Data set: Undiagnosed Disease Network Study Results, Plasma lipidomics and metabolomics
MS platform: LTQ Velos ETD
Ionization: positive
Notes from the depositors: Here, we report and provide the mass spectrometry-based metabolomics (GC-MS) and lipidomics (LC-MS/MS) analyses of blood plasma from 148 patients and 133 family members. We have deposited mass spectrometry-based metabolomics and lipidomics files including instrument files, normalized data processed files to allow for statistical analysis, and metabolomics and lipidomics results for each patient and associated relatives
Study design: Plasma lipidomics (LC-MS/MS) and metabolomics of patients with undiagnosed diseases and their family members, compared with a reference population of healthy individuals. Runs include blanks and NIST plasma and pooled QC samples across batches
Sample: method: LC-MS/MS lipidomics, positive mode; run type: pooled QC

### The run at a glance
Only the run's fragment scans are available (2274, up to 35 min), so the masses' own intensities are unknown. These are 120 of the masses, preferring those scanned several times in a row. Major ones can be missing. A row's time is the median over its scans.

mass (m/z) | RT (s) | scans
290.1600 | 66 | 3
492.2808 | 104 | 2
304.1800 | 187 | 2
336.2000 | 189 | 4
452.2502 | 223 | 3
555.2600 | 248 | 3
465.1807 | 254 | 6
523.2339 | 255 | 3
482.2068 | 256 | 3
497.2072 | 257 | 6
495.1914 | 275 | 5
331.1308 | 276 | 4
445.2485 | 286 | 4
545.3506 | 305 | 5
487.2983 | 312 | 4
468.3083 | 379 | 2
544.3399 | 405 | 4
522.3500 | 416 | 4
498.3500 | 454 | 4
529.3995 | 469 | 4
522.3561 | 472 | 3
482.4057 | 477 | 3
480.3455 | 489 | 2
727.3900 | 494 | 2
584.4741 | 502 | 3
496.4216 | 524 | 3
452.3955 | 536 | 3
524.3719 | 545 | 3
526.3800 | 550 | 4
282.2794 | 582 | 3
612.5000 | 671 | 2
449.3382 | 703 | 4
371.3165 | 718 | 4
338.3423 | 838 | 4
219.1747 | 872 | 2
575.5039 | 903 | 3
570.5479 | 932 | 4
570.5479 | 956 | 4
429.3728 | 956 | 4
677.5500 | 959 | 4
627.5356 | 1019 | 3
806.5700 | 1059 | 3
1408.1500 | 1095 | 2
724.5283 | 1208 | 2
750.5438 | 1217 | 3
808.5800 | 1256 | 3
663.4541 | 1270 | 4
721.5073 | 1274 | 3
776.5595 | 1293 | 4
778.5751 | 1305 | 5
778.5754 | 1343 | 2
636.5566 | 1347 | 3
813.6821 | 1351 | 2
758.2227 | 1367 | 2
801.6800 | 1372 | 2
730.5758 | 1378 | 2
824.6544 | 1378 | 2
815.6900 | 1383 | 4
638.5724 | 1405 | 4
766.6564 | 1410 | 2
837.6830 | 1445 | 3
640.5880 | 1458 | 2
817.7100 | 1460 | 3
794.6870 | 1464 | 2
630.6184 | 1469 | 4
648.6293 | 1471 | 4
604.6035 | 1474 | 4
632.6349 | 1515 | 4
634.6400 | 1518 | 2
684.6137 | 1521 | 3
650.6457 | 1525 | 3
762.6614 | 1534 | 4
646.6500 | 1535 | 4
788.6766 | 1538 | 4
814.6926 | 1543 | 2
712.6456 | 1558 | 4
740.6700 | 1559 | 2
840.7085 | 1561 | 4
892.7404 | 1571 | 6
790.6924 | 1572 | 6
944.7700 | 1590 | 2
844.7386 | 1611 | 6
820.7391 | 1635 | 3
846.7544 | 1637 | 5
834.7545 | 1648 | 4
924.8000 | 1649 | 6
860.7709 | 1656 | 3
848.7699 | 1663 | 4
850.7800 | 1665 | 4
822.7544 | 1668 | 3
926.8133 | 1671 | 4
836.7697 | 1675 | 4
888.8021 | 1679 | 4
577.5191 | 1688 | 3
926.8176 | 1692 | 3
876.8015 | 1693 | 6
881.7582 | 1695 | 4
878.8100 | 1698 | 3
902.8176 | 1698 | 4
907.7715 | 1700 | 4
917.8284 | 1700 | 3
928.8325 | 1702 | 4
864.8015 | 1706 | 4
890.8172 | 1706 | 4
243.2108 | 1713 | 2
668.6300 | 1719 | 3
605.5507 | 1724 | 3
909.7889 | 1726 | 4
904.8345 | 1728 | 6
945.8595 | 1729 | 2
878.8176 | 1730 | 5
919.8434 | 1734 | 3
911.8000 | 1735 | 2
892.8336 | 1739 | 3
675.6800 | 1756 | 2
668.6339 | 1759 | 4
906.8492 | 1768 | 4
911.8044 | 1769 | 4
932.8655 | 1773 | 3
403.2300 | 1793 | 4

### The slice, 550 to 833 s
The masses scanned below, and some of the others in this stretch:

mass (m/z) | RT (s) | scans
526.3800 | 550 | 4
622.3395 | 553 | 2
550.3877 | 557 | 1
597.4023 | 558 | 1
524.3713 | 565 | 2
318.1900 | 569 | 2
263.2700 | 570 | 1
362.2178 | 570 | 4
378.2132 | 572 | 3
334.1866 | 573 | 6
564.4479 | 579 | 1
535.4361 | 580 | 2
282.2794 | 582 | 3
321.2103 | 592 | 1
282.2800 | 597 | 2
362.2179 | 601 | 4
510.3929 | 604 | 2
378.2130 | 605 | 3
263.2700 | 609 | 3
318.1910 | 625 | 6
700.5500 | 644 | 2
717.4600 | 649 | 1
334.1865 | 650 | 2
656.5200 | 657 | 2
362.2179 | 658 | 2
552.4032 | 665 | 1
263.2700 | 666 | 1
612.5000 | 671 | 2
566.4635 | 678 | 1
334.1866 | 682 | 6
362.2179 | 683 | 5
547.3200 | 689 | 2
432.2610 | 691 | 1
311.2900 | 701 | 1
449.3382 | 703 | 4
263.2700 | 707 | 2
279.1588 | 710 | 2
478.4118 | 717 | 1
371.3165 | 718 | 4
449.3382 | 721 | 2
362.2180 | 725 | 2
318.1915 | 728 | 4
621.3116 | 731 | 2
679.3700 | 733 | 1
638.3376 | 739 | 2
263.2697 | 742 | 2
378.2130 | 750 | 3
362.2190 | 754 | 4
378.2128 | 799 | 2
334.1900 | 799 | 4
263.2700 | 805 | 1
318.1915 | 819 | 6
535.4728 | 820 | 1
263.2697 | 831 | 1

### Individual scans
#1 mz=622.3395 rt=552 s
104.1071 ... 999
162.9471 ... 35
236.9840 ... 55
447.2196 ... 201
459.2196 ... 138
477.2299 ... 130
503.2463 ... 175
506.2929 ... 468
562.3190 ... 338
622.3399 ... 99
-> Neutral losses: C2H4O2 to 562.3190. Low-mass fragments fit 104.1071 C5H14NO+. No formula scored well. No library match.

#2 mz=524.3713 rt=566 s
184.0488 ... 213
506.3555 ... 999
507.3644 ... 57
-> The ion is C26H55NO7P+. This scan alone may not settle the call.

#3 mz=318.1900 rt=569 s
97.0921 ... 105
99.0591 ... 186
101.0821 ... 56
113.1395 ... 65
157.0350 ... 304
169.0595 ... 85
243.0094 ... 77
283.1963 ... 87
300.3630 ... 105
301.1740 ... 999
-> The ion is C15H28NO6+. This scan alone may not settle the call. Some main peaks are unassigned, so the spectrum may be mixed.

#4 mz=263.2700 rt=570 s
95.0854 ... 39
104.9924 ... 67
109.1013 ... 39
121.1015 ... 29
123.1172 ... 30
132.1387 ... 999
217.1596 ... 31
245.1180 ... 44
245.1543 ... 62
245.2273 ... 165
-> Tentative composition C14H35N2O2+.
Fragment ions: 132.1387 = C7H18NO+ loss of C7H17NO

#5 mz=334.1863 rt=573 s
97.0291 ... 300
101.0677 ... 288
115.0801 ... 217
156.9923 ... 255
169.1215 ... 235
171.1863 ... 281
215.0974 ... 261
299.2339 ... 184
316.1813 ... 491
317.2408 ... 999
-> Low-mass fragments fit 171.1863 C10H23N2+, 97.0291 C5H5O2+. No formula scored well. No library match.

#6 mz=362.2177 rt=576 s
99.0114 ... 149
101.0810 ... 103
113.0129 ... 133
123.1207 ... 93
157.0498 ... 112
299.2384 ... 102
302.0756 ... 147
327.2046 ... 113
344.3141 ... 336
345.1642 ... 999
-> The ion is C17H32NO7+. This scan alone may not settle the call.

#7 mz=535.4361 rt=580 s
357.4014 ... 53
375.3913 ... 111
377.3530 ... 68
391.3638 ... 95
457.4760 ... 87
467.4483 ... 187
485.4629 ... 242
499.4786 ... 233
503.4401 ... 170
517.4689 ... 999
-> Tentative composition C33H59O5+. This scan alone may not settle the call. Some main peaks are unassigned, so the spectrum may be mixed.

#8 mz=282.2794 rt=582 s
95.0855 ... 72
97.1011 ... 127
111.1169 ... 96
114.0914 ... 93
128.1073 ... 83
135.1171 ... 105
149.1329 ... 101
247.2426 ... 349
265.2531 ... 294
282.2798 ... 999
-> A weak lead: FA 18:1 amide, C18H35NO, [M+H]+.
Fragment ions: 95.0855 = C7H11+ loss of C11H25NO; 97.1011 = C7H13+ loss of C11H23NO; 111.1169 = C8H15+ loss of C10H21NO; 114.0914 = C6H12NO+ loss of C12H24; 128.1073 = C7H14NO+ loss of C11H22; 135.1171 = C10H15+; 149.1329 = C11H17+; 247.2426 = C18H31+ loss of H2O + NH3; 265.2531 = C18H33O+ loss of NH3; 282.2798 = precursor

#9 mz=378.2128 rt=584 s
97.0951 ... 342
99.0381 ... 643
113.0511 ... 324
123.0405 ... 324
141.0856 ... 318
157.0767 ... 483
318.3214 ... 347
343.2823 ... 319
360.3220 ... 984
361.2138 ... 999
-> Tentative composition C17H32NO8+. This scan alone may not settle the call. Some main peaks are unassigned, so the spectrum may be mixed.

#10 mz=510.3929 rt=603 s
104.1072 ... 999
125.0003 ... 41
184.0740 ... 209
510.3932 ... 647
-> Probably LPC O-18:0, C26H56NO6P, as [M+H]+.
Fragment ions: 104.1072 = C5H14NO+; 125.0003 = C2H6O4P+; 184.0740 = C5H15NO4P+; 510.3932 = precursor

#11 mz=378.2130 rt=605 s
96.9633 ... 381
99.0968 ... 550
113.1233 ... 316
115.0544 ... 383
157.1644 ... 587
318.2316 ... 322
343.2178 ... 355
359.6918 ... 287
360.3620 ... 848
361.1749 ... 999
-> Tentative composition C17H32NO8+. This scan alone may not settle the call.

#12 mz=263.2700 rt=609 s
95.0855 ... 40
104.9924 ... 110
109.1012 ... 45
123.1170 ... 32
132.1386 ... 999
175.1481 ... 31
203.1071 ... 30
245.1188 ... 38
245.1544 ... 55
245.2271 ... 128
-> Tentative composition C14H35N2O2+.
Fragment ions: 109.1012 = C8H13+; 132.1386 = C7H18NO+ loss of C7H17NO

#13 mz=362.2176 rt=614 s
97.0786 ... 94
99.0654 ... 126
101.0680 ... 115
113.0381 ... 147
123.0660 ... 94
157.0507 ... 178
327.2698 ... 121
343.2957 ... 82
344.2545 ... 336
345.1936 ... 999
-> The ion is C17H32NO7+. This scan alone may not settle the call.

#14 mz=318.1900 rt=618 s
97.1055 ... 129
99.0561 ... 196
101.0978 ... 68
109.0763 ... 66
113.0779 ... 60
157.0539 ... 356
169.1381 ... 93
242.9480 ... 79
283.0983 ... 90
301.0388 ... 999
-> The ion is C15H28NO6+. This scan alone may not settle the call. Some main peaks are unassigned, so the spectrum may be mixed.

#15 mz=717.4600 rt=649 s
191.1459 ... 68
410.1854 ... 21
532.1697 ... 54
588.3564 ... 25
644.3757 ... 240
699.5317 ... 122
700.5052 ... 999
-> Tentative composition C42H61N4O6+. This scan alone may not settle the call. Some main peaks are unassigned, so the spectrum may be mixed.

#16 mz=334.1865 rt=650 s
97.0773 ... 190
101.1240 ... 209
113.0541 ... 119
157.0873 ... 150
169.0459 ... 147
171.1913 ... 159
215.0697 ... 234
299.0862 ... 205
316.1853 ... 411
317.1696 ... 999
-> No formula scored well. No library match.

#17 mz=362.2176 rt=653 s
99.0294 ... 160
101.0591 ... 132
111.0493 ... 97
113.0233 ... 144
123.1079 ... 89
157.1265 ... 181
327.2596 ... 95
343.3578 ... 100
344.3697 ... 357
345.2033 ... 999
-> The ion is C17H32NO7+. This scan alone may not settle the call.

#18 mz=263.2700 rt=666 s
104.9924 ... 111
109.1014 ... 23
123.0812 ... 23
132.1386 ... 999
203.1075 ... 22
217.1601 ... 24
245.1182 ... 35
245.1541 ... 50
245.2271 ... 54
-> Tentative composition C14H35N2O2+.
Fragment ions: 132.1386 = C7H18NO+ loss of C7H17NO

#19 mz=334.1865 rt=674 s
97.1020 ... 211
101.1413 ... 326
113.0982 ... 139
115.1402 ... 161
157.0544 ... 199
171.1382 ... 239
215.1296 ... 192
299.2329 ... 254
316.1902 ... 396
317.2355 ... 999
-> Low-mass fragments fit 171.1382 C10H19O2+, 97.1020 C7H13+. No formula scored well. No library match.

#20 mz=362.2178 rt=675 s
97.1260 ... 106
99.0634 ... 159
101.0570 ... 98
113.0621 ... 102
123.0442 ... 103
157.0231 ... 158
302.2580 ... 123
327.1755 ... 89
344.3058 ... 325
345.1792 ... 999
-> The ion is C17H32NO7+. This scan alone may not settle the call.

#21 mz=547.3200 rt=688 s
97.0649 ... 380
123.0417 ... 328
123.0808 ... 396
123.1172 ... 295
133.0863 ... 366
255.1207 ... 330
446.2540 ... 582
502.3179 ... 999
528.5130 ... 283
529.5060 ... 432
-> Low-mass fragments fit 133.0863 C6H13O3+, 123.1172 C9H15+, 123.0808 C8H11O+, 97.0649 C6H9O+. No formula scored well. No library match.

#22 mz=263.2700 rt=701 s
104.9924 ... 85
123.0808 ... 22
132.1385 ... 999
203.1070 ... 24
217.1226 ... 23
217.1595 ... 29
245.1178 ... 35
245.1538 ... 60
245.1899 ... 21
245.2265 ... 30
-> Tentative composition C14H35N2O2+.
Fragment ions: 132.1385 = C7H18NO+ loss of C7H17NO

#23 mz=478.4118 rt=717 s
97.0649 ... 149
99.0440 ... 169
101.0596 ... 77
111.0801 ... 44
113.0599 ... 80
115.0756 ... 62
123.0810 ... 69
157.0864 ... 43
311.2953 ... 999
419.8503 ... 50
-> Low-mass fragments fit 123.0810 C8H11O+, 115.0756 C6H11O2+, 113.0599 C6H9O2+, 101.0596 C5H9O2+, 99.0440 C5H7O2+, 97.0649 C6H9O+. Candidate ion formulas, none certain: C26H56NO6+, score 0.09. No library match.

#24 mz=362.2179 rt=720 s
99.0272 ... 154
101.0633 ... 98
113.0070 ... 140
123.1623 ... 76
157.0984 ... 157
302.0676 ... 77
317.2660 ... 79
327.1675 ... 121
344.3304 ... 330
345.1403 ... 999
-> The ion is C17H32NO7+. This scan alone may not settle the call.

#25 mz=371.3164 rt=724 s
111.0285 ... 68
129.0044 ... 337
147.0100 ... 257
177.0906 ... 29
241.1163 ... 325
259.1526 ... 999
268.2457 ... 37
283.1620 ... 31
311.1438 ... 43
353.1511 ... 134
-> The ion is C22H43O4+. This scan alone may not settle the call. Some main peaks are unassigned, so the spectrum may be mixed.

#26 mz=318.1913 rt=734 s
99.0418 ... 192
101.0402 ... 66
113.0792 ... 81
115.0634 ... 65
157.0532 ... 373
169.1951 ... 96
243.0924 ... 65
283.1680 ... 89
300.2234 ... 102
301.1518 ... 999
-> The ion is C15H28NO6+. This scan alone may not settle the call.

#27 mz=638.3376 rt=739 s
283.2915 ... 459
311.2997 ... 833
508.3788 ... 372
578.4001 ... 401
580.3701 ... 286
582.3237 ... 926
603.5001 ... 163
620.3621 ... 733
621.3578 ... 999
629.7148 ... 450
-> Tentative composition C33H54NO7P2+. Another ion of the same compound would help confirm this.

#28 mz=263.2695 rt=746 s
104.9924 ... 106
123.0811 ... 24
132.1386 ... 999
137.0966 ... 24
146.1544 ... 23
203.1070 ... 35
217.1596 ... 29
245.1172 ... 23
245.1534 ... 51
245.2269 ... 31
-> Tentative composition C14H35N2O2+.
Fragment ions: 132.1386 = C7H18NO+ loss of C7H17NO

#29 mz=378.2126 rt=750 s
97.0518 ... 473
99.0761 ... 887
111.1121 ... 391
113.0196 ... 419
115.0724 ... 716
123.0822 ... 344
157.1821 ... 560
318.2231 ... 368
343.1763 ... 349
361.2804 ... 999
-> Neutral losses: H2O + NH3 to 343.1763. No formula scored well. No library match.

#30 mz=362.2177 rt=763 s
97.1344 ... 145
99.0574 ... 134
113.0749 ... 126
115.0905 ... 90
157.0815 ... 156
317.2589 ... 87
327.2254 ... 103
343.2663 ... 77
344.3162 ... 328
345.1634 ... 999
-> The ion is C17H32NO7+. This scan alone may not settle the call.

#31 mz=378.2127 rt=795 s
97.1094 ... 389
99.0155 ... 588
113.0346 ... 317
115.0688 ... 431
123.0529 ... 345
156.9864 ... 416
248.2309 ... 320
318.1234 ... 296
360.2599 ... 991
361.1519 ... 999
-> Tentative composition C17H32NO8+. This scan alone may not settle the call.

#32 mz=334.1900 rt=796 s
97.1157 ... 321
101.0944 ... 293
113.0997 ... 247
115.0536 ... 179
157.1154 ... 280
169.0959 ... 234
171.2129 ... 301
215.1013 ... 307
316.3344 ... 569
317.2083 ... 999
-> No formula scored well. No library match.

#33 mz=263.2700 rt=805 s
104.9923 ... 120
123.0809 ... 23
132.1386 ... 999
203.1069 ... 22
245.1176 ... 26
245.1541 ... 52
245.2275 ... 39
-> Tentative composition C14H35N2O2+.
Fragment ions: 132.1386 = C7H18NO+ loss of C7H17NO

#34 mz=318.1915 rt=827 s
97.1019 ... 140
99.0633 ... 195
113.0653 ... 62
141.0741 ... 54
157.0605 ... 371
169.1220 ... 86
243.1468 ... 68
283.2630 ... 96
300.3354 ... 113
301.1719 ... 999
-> The ion is C15H28NO6+. This scan alone may not settle the call. Some main peaks are unassigned, so the spectrum may be mixed.

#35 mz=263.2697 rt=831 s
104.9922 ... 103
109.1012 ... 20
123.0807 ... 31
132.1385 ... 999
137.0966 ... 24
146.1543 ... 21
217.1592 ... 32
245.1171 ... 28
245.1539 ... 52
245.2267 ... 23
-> Tentative composition C14H35N2O2+.
Fragment ions: 132.1385 = C7H18NO+ loss of C7H17NO

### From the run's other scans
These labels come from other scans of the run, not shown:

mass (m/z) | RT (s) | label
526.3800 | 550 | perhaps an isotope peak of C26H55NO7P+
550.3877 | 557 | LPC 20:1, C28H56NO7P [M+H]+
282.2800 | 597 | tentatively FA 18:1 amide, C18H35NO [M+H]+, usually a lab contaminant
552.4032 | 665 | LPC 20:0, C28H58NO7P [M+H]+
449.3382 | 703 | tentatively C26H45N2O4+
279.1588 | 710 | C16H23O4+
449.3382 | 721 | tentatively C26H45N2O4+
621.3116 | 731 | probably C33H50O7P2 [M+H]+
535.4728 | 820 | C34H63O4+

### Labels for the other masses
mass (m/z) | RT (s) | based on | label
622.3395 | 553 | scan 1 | unknown
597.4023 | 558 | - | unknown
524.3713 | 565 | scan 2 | probably C26H55NO7P+
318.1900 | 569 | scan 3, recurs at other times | probably C15H28NO6+ (the spectrum may be mixed) (perhaps background, or a peak's tail)
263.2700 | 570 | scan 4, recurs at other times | tentatively C14H35N2O2+ (perhaps background, or a peak's tail)
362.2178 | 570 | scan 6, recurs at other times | probably C17H32NO7+ (perhaps background, or a peak's tail)
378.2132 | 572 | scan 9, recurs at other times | tentatively C17H32NO8+ (the spectrum may be mixed) (perhaps background, or a peak's tail)
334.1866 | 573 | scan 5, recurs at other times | unknown (perhaps background, or a peak's tail)
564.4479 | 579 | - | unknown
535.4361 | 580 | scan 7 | tentatively C33H59O5+ (the spectrum may be mixed)
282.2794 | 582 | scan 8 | tentatively FA 18:1 amide, C18H35NO [M+H]+, usually a lab contaminant
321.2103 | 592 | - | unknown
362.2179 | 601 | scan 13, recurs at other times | probably C17H32NO7+ (perhaps background, or a peak's tail)
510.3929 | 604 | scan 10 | likely LPC O-18:0, C26H56NO6P [M+H]+
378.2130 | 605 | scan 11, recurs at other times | tentatively C17H32NO8+ (perhaps background, or a peak's tail)
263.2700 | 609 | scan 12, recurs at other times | tentatively C14H35N2O2+ (perhaps background, or a peak's tail)
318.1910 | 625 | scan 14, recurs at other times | probably C15H28NO6+ (the spectrum may be mixed) (perhaps background, or a peak's tail)
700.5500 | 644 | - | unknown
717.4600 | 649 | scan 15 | tentatively C42H61N4O6+ (the spectrum may be mixed)
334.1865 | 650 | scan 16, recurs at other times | unknown (perhaps background, or a peak's tail)
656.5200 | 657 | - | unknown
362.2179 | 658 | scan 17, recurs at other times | probably C17H32NO7+ (perhaps background, or a peak's tail)
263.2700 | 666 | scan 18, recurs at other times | tentatively C14H35N2O2+ (perhaps background, or a peak's tail)
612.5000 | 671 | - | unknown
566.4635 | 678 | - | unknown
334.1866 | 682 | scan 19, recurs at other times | unknown (perhaps background, or a peak's tail)
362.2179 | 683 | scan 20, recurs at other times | probably C17H32NO7+ (perhaps background, or a peak's tail)
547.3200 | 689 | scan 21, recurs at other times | unknown (perhaps background, or a peak's tail)
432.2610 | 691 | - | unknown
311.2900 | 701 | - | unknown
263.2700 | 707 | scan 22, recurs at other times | tentatively C14H35N2O2+ (perhaps background, or a peak's tail)
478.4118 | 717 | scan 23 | unknown
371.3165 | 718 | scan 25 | probably C22H43O4+ (the spectrum may be mixed)
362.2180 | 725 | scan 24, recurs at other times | probably C17H32NO7+ (perhaps background, or a peak's tail)
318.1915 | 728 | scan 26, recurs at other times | probably C15H28NO6+ (perhaps background, or a peak's tail)
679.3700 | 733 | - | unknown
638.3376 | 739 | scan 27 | tentatively C33H54NO7P2+
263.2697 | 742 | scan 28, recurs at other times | tentatively C14H35N2O2+ (perhaps background, or a peak's tail)
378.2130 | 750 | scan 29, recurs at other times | unknown (perhaps background, or a peak's tail)
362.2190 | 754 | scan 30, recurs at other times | probably C17H32NO7+ (perhaps background, or a peak's tail)
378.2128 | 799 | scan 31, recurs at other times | tentatively C17H32NO8+ (perhaps background, or a peak's tail)
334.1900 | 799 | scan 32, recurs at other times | unknown (perhaps background, or a peak's tail)
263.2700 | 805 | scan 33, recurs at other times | tentatively C14H35N2O2+ (perhaps background, or a peak's tail)
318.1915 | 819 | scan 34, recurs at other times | probably C15H28NO6+ (the spectrum may be mixed) (perhaps background, or a peak's tail)
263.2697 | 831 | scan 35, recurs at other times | tentatively C14H35N2O2+ (perhaps background, or a peak's tail)